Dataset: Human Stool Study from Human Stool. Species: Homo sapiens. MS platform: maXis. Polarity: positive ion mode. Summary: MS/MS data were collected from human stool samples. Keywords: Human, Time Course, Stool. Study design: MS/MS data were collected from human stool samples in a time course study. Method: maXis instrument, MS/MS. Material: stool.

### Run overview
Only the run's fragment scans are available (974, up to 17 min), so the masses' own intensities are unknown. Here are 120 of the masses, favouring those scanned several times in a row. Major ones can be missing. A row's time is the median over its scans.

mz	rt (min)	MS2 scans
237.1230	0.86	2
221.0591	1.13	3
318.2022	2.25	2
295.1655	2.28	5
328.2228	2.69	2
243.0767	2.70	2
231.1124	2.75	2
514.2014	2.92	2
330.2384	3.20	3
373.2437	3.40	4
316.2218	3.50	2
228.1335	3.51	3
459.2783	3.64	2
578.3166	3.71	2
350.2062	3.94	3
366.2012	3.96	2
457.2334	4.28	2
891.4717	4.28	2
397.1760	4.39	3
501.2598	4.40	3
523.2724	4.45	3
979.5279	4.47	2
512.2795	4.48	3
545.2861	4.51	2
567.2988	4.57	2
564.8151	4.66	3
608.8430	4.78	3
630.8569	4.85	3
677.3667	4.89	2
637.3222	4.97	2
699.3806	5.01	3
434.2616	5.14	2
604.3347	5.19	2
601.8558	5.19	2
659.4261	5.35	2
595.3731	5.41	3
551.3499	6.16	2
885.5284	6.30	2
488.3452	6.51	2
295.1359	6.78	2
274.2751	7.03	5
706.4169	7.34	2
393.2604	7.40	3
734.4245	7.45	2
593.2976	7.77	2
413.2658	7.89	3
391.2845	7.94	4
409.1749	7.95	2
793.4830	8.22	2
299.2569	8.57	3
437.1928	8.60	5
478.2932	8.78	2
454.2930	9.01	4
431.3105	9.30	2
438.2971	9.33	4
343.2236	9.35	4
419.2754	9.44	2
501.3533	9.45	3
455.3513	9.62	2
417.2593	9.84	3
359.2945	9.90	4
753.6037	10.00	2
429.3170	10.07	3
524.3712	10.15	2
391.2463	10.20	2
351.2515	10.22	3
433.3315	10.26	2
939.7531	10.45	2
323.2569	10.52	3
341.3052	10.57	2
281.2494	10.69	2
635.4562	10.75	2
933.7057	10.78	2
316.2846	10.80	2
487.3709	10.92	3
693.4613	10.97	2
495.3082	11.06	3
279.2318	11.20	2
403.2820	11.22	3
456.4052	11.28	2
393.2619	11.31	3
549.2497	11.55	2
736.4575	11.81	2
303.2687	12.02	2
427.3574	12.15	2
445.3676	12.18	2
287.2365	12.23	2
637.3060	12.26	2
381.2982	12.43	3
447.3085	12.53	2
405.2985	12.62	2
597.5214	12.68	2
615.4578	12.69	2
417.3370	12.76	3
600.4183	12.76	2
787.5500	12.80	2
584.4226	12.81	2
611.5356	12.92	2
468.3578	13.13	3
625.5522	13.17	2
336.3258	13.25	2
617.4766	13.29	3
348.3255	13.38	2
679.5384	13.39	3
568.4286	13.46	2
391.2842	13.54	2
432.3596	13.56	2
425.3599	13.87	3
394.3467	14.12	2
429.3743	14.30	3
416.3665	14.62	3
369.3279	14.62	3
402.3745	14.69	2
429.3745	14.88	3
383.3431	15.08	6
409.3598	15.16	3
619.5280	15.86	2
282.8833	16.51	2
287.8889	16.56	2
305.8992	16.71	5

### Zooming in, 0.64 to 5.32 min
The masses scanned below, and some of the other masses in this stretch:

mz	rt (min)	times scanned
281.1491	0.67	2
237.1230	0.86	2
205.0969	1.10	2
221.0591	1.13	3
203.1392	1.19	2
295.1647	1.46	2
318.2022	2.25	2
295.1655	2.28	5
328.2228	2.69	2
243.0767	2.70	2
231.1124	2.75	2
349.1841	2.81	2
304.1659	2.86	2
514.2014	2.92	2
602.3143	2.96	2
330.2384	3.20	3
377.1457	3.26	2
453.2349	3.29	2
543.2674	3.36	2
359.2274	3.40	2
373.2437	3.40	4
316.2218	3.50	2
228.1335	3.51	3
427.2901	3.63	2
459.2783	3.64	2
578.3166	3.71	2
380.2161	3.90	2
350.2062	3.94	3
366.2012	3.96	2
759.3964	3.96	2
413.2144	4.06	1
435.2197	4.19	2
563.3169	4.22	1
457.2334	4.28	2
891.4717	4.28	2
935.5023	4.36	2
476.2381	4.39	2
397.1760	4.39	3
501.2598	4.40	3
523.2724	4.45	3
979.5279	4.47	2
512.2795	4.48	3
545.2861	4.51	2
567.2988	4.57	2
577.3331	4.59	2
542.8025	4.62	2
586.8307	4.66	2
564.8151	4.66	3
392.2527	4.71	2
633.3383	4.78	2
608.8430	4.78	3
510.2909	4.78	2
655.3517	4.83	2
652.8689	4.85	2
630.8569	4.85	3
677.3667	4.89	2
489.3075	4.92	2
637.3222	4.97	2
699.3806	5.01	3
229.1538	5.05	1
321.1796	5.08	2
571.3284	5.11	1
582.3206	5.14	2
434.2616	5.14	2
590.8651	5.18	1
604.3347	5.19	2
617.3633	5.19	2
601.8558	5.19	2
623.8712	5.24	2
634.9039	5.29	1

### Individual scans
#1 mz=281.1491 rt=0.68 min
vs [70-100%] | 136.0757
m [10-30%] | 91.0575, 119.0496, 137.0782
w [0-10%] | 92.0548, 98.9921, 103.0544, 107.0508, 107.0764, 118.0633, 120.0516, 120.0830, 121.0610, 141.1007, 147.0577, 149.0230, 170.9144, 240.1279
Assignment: C14H21N2O4+; most likely C14H20N2O4 as [M+H]+. No structure assigned.
Peaks:
  149.0230 C8H5O3+
  136.0757 C8H10NO+
  121.0610 C3H9N2O3+
  119.0496 C8H7O+
  103.0544 C8H7+
Ranked candidates for C14H20N2O4 [M+H]+:
  Tyrosyl-Valine, CC(C)C(NC(=O)C(N)Cc1ccc(O)cc1)C(=O)O (6%)
  CCCC(NC(=O)C(N)Cc1ccc(O)cc1)C(=O)O (in silico) (4%)
  something else (90%)

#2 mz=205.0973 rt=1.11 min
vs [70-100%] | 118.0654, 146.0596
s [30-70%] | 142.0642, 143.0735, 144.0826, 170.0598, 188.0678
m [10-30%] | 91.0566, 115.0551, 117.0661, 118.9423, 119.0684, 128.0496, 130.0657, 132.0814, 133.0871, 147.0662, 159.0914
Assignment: [M+H]+ of C11H12N2O2. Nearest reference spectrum Tryptophan, NC(Cc1c[nH]c2ccccc12)C(=O)O; the fit is partial, so an isomer is as likely.
Peaks:
  170.0598 C11H8NO+ (H2O + NH3 lost)
  159.0914 C10H11N2+ (CH2O2 lost)
  146.0596 C9H8NO+ (C2H5NO lost)
  142.0642 C10H8N+ (CH5NO2 lost)
  132.0814 C9H10N+ (C2H3NO2 lost)
  130.0657 C9H8N+ (C2H5NO2 lost)
  118.0654 C8H8N+ (C3H5NO2 lost)
  117.0661 C4H9N2O2+ (C7H4 lost)
  115.0551 C9H7+ (C2H6N2O2 lost)

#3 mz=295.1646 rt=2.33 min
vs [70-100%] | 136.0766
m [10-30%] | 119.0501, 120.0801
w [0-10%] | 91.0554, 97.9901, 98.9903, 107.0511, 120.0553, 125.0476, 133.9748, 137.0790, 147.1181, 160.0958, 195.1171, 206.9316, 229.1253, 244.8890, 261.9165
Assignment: C15H23N2O4+; most likely C15H22N2O4 as [M+H]+. No structure assigned.
Peaks:
  136.0766 C8H10NO+
  120.0801 C8H10N+
  119.0501 C8H7O+
  91.0554 C7H7+

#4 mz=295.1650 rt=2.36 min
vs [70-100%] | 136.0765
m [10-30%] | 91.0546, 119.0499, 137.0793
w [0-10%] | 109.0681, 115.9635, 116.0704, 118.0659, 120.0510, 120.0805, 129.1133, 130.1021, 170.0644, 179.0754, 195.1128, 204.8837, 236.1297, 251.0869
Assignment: H-Tyr-Leu-OH, CC(C)CC(NC(=O)C(N)Cc1ccc(O)cc1)C(=O)O or a close isomer (C15H22N2O4, [M+H]+).
Peaks:
  136.0765 C8H10NO+
  120.0805 C8H10N+
  119.0499 C8H7O+
  118.0659 C8H8N+
  91.0546 C7H7+
Ranked candidates for C15H22N2O4 [M+H]+:
  H-Tyr-Leu-OH, CC(C)CC(NC(=O)C(N)Cc1ccc(O)cc1)C(=O)O (38%)
  H-Tyr-Ile-OH, CCC(C)C(NC(=O)C(N)Cc1ccc(O)cc1)C(=O)O (9%)
  something else (53%)

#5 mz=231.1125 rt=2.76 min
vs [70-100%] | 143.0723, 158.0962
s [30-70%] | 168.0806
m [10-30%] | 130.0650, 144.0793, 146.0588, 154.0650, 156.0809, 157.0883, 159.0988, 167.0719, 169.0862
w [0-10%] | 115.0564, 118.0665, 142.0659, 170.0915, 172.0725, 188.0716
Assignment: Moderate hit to Tetrahydroharman-3-carboxylic acid, CC1NC(C(=O)O)Cc2c1[nH]c1ccccc21; C13H14N2O2 as [M+H]+. The formula is firmer than the structure.
Peaks:
  168.0806 C12H10N+ (CH5NO2 lost)
  158.0962 C11H12N+ (C2H3NO2 lost)
  156.0809 C11H10N+ (C2H5NO2 lost)
  154.0650 C11H8N+ (C2H7NO2 lost)
  142.0659 C10H8N+ (C3H7NO2 lost)
  130.0650 C9H8N+
  118.0665 C8H8N+

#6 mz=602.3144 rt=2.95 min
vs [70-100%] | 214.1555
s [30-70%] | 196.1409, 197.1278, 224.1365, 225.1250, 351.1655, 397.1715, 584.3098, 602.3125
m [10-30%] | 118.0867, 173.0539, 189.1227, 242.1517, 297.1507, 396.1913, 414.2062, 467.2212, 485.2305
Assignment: C25H44N7O10+; most likely C25H43N7O10 as [M+H]+. No structure assigned.
Peaks:
  602.3125 precursor
  225.1250 C11H17N2O3+
  224.1365 C6H18N5O4+
  214.1555 C10H20N3O2+
  197.1278 C10H17N2O2+
  196.1409 C5H18N5O3+
  189.1227 C8H17N2O3+
  118.0867 C5H12NO2+

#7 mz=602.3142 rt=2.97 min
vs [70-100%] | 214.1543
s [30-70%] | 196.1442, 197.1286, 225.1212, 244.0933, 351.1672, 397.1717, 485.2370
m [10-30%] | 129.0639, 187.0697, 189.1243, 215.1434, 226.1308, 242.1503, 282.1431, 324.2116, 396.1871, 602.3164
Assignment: C25H44N7O10+; most likely C25H43N7O10 as [M+H]+. No structure assigned.
Peaks:
  602.3164 precursor
  397.1717 C17H25N4O7+
  324.2116 C13H30N3O6+
  242.1503 C11H20N3O3+
  226.1308 C9H16N5O2+
  215.1434 C15H19O+
  214.1543 C10H20N3O2+
  197.1286 C10H17N2O2+
  196.1442 C10H18N3O+
  189.1243 C8H17N2O3+

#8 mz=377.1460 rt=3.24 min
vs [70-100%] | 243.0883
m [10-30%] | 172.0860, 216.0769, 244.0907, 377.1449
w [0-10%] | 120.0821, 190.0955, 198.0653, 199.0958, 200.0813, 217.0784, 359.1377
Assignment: Riboflavin, Cc1cc2nc3c(=O)[nH]c(=O)nc-3n(CC(O)C(O)C(O)CO)c2cc1C; C17H20N4O6, [M+H]+. No standard was run.
Peaks:
  377.1449 precursor
  359.1377 C17H19N4O5+ (H2O lost)
  216.0769 C11H10N3O2+
  200.0813 C11H10N3O+
  198.0653 C11H8N3O+
  172.0860 C10H10N3+
Ranked candidates for C17H20N4O6 [M+H]+:
  Riboflavin, Cc1cc2nc3c(=O)[nH]c(=O)nc-3n(CC(O)C(O)C(O)CO)c2cc1C (93%)
  something else (7%)

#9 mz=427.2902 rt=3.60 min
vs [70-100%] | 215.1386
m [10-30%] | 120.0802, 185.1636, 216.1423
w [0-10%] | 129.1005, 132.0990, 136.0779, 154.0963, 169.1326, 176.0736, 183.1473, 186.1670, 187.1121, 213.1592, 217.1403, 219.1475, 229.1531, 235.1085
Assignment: C21H39N4O5+; most likely C21H38N4O5 as [M+H]+. No structure assigned. Class: Polypeptides.
Peaks:
  215.1386 C10H19N2O3+
  185.1636 C10H21N2O+
  169.1326 C9H17N2O+
  120.0802 C8H10N+
Ranked candidates for C21H38N4O5 [M+H]+:
  CC(C)CC(NC(=O)C(N)C(C)C)C(=O)N1CCCC1C(=O)NC(C(=O)O)C(C)C (20%)
  CCC(C)C(NC(=O)C(N)C(C)C)C(=O)N1CCCC1C(=O)NC(C(=O)O)C(C)C (in silico) (8%)
  something else (72%)

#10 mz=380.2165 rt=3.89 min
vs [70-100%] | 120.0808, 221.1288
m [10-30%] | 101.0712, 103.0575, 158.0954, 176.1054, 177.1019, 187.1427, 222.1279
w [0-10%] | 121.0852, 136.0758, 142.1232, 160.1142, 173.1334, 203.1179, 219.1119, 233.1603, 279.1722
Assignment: C19H30N3O5+; most likely C19H29N3O5 as [M+H]+. No structure assigned.
Peaks:
  279.1722 C15H23N2O3+
  222.1279 C16H16N+
  221.1288 C12H17N2O2+
  219.1119 C12H15N2O2+
  203.1179 C12H15N2O+
  177.1019 C10H13N2O+
  173.1334 C13H17+
  158.0954 C11H12N+
  142.1232 C8H16NO+
  136.0758 C8H10NO+
  120.0808 C8H10N+
  101.0712 C4H9N2O+
Ranked candidates for C19H29N3O5 [M+H]+:
  Thr-Phe-Leu, CC(C)CC(NC(=O)C(Cc1ccccc1)NC(=O)C(N)C(C)O)C(=O)O (21%)
  Thr-Phe-Ile, CCC(C)C(NC(=O)C(Cc1ccccc1)NC(=O)C(N)C(C)O)C(=O)O (9%)
  something else (70%)

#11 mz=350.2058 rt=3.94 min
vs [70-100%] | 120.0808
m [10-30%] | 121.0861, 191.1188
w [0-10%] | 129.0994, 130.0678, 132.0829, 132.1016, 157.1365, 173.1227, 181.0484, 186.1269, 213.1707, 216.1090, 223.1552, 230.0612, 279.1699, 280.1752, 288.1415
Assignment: C18H28N3O4+; most likely C18H27N3O4 as [M+H]+. No structure assigned.
Peaks:
  191.1188 C11H15N2O+
  132.1016 C6H14NO2+
  120.0808 C8H10N+

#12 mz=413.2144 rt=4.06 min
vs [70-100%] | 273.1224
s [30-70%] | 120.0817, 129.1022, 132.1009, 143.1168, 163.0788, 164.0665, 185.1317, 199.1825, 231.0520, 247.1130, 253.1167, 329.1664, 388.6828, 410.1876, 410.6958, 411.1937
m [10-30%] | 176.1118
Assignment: Low-mass fragments fit 120.0817 C8H10N+. No confident formula. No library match.

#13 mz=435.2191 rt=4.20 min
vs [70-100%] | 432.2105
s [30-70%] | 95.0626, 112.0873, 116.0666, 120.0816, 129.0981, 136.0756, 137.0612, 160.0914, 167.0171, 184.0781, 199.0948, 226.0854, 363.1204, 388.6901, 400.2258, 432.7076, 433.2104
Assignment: Low-mass fragments fit 137.0612 C8H9O2+, 120.0816 C8H10N+. No confident formula. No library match.

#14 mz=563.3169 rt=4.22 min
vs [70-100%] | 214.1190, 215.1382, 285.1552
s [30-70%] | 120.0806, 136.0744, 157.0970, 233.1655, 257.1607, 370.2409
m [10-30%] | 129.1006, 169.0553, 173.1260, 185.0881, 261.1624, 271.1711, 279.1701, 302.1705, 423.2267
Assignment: Low-mass fragments fit 120.0806 C8H10N+. No confident formula. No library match.

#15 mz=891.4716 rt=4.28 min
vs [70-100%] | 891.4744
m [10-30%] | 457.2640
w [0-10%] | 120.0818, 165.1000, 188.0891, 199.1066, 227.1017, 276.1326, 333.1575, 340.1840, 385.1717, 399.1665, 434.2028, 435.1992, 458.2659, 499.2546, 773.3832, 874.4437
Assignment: Tentative composition C41H64N9O13+. The selected precursor is its M+1 isotope peak.

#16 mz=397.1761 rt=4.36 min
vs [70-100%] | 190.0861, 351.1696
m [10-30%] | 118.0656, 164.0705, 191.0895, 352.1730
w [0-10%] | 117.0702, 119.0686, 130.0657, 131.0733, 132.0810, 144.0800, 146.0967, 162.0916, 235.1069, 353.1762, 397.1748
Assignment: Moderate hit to Benazeprilat, O=C(O)CN1C(=O)C(NC(CCc2ccccc2)C(=O)O)CCc2ccccc21; C22H24N2O5 as [M+H]+. The formula is firmer than the structure.
Peaks:
  397.1748 precursor
  351.1696 C21H23N2O3+ (CH2O2 lost)
  235.1069 C12H15N2O3+
  190.0861 C11H12NO2+
  164.0705 C9H10NO2+
  162.0916 C10H12NO+
  146.0967 C10H12N+
  144.0800 C10H10N+
  130.0657 C9H8N+
  118.0656 C8H8N+
  117.0702 C9H9+

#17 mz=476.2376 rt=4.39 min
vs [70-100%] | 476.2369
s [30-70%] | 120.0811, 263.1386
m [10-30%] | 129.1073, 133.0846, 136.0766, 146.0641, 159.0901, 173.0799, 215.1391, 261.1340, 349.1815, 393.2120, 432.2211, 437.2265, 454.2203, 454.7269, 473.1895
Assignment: Low-mass fragments fit 136.0766 C8H10NO+, 120.0811 C8H10N+. No confident formula. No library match.

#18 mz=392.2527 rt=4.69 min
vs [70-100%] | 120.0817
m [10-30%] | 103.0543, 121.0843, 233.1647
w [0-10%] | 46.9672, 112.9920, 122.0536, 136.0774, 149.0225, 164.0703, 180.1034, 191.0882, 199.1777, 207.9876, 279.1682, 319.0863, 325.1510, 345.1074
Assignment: C21H34N3O4+; most likely C21H33N3O4 as [M+H]+. No structure assigned.
Peaks:
  233.1647 C14H21N2O+
  180.1034 C10H14NO2+
  164.0703 C9H10NO2+
  149.0225 C8H5O3+
  120.0817 C8H10N+
  103.0543 C8H7+
Ranked candidates for C21H33N3O4 [M+H]+:
  Phe-Ile-Ile, CCC(C)C(NC(=O)C(NC(=O)C(N)Cc1ccccc1)C(C)CC)C(=O)O (21%)
  Phe-Leu-Ile, CCC(C)C(NC(=O)C(CC(C)C)NC(=O)C(N)Cc1ccccc1)C(=O)O (20%)
  Phe-Leu-Leu, CC(C)CC(NC(=O)C(CC(C)C)NC(=O)C(N)Cc1ccccc1)C(=O)O (7%)
  Leu-Phe-Leu, CC(C)CC(N)C(=O)NC(Cc1ccccc1)C(=O)NC(CC(C)C)C(=O)O (3%)
  Phe-Ile-Leu, CCC(C)C(NC(=O)C(N)Cc1ccccc1)C(=O)NC(CC(C)C)C(=O)O (3%)
  something else (46%)

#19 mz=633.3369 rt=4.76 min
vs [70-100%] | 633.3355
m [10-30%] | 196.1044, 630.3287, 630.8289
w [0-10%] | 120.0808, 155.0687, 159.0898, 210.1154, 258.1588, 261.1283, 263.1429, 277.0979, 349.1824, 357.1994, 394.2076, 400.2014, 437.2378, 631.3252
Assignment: Low-mass fragments fit 120.0808 C8H10N+. No confident formula. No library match.

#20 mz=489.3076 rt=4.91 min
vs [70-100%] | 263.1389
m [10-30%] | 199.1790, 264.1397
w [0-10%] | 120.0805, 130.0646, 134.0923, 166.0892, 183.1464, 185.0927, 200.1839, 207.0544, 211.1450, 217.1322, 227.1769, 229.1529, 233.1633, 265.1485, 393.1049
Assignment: C26H41N4O5+; most likely C26H40N4O5 as [M+H]+. No structure assigned.
Peaks:
  263.1389 C14H19N2O3+
  227.1769 C12H23N2O2+
  217.1322 C13H17N2O+
  211.1450 C11H19N2O2+
  185.0927 C8H13N2O3+
  130.0646 C9H8N+
  120.0805 C8H10N+
Ranked candidates for C26H40N4O5 [M+H]+:
  CCC(C)C(NC(=O)C(N)CC(C)C)C(=O)N1CCCC1C(=O)NC(Cc1ccccc1)C(=O)O (in silico) (6%)
  CCC(C)C(N)C(=O)NC(C(=O)N1CCCC1C(=O)NC(Cc1ccccc1)C(=O)O)C(C)CC (in silico) (4%)
  CC(C)CC(N)C(=O)NC(CC(C)C)C(=O)N1CCCC1C(=O)NC(Cc1ccccc1)C(=O)O (in silico) (4%)
  CCC(C)C(N)C(=O)NC(CC(C)C)C(=O)N1CCCC1C(=O)NC(Cc1ccccc1)C(=O)O (in silico) (4%)
  something else (82%)

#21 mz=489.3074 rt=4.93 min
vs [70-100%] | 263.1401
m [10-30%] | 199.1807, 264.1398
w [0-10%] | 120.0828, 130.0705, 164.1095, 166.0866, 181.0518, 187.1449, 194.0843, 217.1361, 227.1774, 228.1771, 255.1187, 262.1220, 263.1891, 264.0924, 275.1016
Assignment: C26H41N4O5+; most likely C26H40N4O5 as [M+H]+. No structure assigned.
Peaks:
  275.1016 C14H15N2O4+
  264.1398 C18H18NO+
  263.1401 C14H19N2O3+
  262.1220 C18H16NO+
  199.1807 C11H23N2O+
  187.1449 C9H19N2O2+
  166.0866 C9H12NO2+
Ranked candidates for C26H40N4O5 [M+H]+:
  CCC(C)C(NC(=O)C(N)CC(C)C)C(=O)N1CCCC1C(=O)NC(Cc1ccccc1)C(=O)O (in silico) (6%)
  CCC(C)C(N)C(=O)NC(C(=O)N1CCCC1C(=O)NC(Cc1ccccc1)C(=O)O)C(C)CC (in silico) (4%)
  CC(C)CC(N)C(=O)NC(CC(C)C)C(=O)N1CCCC1C(=O)NC(Cc1ccccc1)C(=O)O (in silico) (4%)
  CCC(C)C(N)C(=O)NC(CC(C)C)C(=O)N1CCCC1C(=O)NC(Cc1ccccc1)C(=O)O (in silico) (4%)
  something else (82%)

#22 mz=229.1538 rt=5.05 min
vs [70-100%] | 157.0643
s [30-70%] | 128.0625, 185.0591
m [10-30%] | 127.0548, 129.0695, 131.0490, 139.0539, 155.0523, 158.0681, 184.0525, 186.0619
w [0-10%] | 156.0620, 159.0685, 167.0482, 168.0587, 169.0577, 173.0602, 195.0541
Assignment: Tentative composition C11H21N2O3+. Possibly formed in the source. Some main peaks are unassigned, so the spectrum may be mixed.

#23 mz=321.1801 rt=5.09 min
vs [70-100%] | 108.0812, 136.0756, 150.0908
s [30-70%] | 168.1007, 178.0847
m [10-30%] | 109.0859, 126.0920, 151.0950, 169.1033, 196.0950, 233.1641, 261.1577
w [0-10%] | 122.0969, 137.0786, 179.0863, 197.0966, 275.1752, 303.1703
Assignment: C17H25N2O4+; most likely C17H24N2O4 as [M+H]+. No structure assigned.
Peaks:
  303.1703 C17H23N2O3+ (H2O lost)
  275.1752 C16H23N2O2+ (CH2O2 lost)
  233.1641 C14H21N2O+ (C3H4O3 lost)
  150.0908 C9H12NO+
  136.0756 C8H10NO+
  126.0920 C7H12NO+
  122.0969 C8H12N+
  108.0812 C7H10N+

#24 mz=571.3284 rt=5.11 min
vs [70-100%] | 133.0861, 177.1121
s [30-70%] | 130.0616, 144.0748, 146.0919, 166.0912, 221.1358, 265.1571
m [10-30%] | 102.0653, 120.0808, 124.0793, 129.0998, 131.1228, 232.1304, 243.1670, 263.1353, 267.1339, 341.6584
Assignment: Low-mass fragments fit 146.0919 C5H12N3O2+, 120.0808 C8H10N+, 102.0653 C3H8N3O+. No confident formula. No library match.

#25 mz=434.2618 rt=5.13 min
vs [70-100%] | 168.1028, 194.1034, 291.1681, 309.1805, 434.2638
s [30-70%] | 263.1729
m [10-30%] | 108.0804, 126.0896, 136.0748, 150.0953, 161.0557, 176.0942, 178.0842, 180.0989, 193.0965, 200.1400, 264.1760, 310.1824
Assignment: Tentative composition C23H36N3O5+. A better scan would help confirm this.
Peaks:
  434.2638 precursor
  309.1805 C16H25N2O4+
  200.1400 C9H18N3O2+
  194.1034 C7H16NO5+
  193.0965 C10H13N2O2+
  180.0989 C5H14N3O4+
  168.1028 C9H14NO2+
  161.0557 C5H9N2O4+
  136.0748 C8H10NO+
  108.0804 C7H10N+

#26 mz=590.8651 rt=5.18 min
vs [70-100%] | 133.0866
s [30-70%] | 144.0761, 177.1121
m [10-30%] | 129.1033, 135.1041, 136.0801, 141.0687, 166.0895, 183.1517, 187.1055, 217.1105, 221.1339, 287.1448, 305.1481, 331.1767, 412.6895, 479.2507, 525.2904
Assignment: Low-mass fragments fit 144.0761 C5H10N3O2+, 129.1033 C6H13N2O+. No confident formula. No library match.

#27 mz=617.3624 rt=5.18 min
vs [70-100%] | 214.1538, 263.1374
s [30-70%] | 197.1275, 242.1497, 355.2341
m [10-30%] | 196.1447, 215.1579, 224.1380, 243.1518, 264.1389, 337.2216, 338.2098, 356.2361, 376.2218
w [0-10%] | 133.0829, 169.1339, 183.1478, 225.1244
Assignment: C31H49N6O7+; most likely C31H48N6O7 as [M+H]+. No structure assigned.
Peaks:
  355.2341 C17H31N4O4+
  242.1497 C11H20N3O3+
  225.1244 C11H17N2O3+
  196.1447 C10H18N3O+
  169.1339 C9H17N2O+

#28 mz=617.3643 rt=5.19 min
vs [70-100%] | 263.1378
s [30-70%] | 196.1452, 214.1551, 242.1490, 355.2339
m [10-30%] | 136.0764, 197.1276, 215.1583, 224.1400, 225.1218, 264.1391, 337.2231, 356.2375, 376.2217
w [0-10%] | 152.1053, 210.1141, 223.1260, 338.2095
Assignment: C31H49N6O7+; most likely C31H48N6O7 as [M+H]+. No structure assigned. Class: Polypeptides.
Peaks:
  355.2339 C17H31N4O4+
  224.1400 C11H18N3O2+
  214.1551 C10H20N3O2+
  210.1141 C11H16NO3+
  197.1276 C10H17N2O2+
  196.1452 C10H18N3O+
  136.0764 C8H10NO+

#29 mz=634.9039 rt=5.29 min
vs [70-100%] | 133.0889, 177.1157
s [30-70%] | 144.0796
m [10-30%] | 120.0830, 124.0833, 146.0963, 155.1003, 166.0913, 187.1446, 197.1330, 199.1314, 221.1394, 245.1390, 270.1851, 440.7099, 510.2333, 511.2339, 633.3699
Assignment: Low-mass fragments fit 146.0963 C10H12N+. No confident formula. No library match.

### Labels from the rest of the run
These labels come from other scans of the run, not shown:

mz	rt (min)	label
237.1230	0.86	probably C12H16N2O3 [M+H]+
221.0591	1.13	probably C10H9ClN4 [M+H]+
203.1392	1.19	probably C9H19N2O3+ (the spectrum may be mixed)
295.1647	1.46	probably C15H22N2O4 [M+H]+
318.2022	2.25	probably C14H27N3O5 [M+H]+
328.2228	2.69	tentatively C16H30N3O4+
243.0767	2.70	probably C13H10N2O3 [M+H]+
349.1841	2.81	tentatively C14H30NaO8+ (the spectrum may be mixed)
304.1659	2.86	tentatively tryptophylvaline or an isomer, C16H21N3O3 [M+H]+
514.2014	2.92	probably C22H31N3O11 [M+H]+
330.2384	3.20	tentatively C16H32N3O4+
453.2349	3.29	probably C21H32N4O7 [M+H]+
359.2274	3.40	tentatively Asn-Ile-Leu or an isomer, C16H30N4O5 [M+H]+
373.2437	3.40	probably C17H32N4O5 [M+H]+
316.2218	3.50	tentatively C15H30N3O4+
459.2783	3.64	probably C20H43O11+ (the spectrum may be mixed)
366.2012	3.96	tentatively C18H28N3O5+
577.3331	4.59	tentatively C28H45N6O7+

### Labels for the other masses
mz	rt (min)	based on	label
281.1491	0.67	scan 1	probably C14H20N2O4 [M+H]+
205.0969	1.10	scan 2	tentatively Tryptophan or an isomer, C11H12N2O2 [M+H]+
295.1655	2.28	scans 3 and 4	H-Tyr-Leu-OH or an isomer, C15H22N2O4 [M+H]+
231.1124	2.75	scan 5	tentatively Tetrahydroharman-3-carboxylic acid or an isomer, C13H14N2O2 [M+H]+
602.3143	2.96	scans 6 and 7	probably C25H43N7O10 [M+H]+
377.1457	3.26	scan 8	Riboflavin, C17H20N4O6 [M+H]+
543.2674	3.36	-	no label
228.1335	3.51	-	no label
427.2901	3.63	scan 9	probably C21H38N4O5 [M+H]+
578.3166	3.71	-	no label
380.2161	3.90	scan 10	probably C19H29N3O5 [M+H]+
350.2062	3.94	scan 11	probably C18H27N3O4 [M+H]+
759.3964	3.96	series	likely a PEG-type polymer or detergent, in a series 44.026 Da apart in neutral mass
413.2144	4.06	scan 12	no label
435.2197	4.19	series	likely a PEG-type polymer or detergent, in a series 44.026 Da apart in neutral mass
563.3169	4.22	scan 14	no label
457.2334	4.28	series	likely a PEG-type polymer or detergent, in a series 44.026 Da apart in neutral mass
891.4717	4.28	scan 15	perhaps an isotope peak of C41H64N9O13+, in a PEG-type series, so probably a contaminant
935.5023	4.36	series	likely a PEG-type polymer or detergent, in a series 44.026 Da apart in neutral mass
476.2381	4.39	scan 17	no label
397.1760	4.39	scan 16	tentatively Benazeprilat or an isomer, C22H24N2O5 [M+H]+
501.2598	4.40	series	likely a PEG-type polymer or detergent, in a series 44.026 Da apart in neutral mass
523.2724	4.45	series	likely a PEG-type polymer or detergent, in a series 44.026 Da apart in neutral mass
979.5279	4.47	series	likely a PEG-type polymer or detergent, in a series 44.026 Da apart in neutral mass
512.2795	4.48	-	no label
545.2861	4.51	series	likely a PEG-type polymer or detergent, in a series 44.026 Da apart in neutral mass
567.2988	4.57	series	likely a PEG-type polymer or detergent, in a series 44.026 Da apart in neutral mass
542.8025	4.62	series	likely a PEG-type polymer or detergent, in a series 44.026 Da apart in neutral mass
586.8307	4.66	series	likely a PEG-type polymer or detergent, in a series 44.026 Da apart in neutral mass
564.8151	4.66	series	likely a PEG-type polymer or detergent, in a series 44.026 Da apart in neutral mass
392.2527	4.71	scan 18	probably C21H33N3O4 [M+H]+
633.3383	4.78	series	likely a PEG-type polymer or detergent, in a series 44.026 Da apart in neutral mass
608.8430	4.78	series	likely a PEG-type polymer or detergent, in a series 44.026 Da apart in neutral mass
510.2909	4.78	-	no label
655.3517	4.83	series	likely a PEG-type polymer or detergent, in a series 44.026 Da apart in neutral mass
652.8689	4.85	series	likely a PEG-type polymer or detergent, in a series 44.026 Da apart in neutral mass
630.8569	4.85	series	likely a PEG-type polymer or detergent, in a series 44.026 Da apart in neutral mass
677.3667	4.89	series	likely a PEG-type polymer or detergent, in a series 44.026 Da apart in neutral mass
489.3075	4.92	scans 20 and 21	probably C26H40N4O5 [M+H]+
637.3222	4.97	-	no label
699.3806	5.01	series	likely a PEG-type polymer or detergent, in a series 44.026 Da apart in neutral mass
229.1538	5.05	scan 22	tentatively C11H21N2O3+ (the spectrum may be mixed)
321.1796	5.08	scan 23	probably C17H24N2O4 [M+H]+
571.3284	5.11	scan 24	no label
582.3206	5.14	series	likely a PEG-type polymer or detergent, in a series 44.026 Da apart in neutral mass
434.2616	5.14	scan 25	tentatively C23H36N3O5+
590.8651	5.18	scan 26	no label
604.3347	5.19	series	likely a PEG-type polymer or detergent, in a series 44.026 Da apart in neutral mass
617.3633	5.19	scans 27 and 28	probably C31H48N6O7 [M+H]+
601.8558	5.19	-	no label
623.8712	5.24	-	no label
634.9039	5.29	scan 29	no label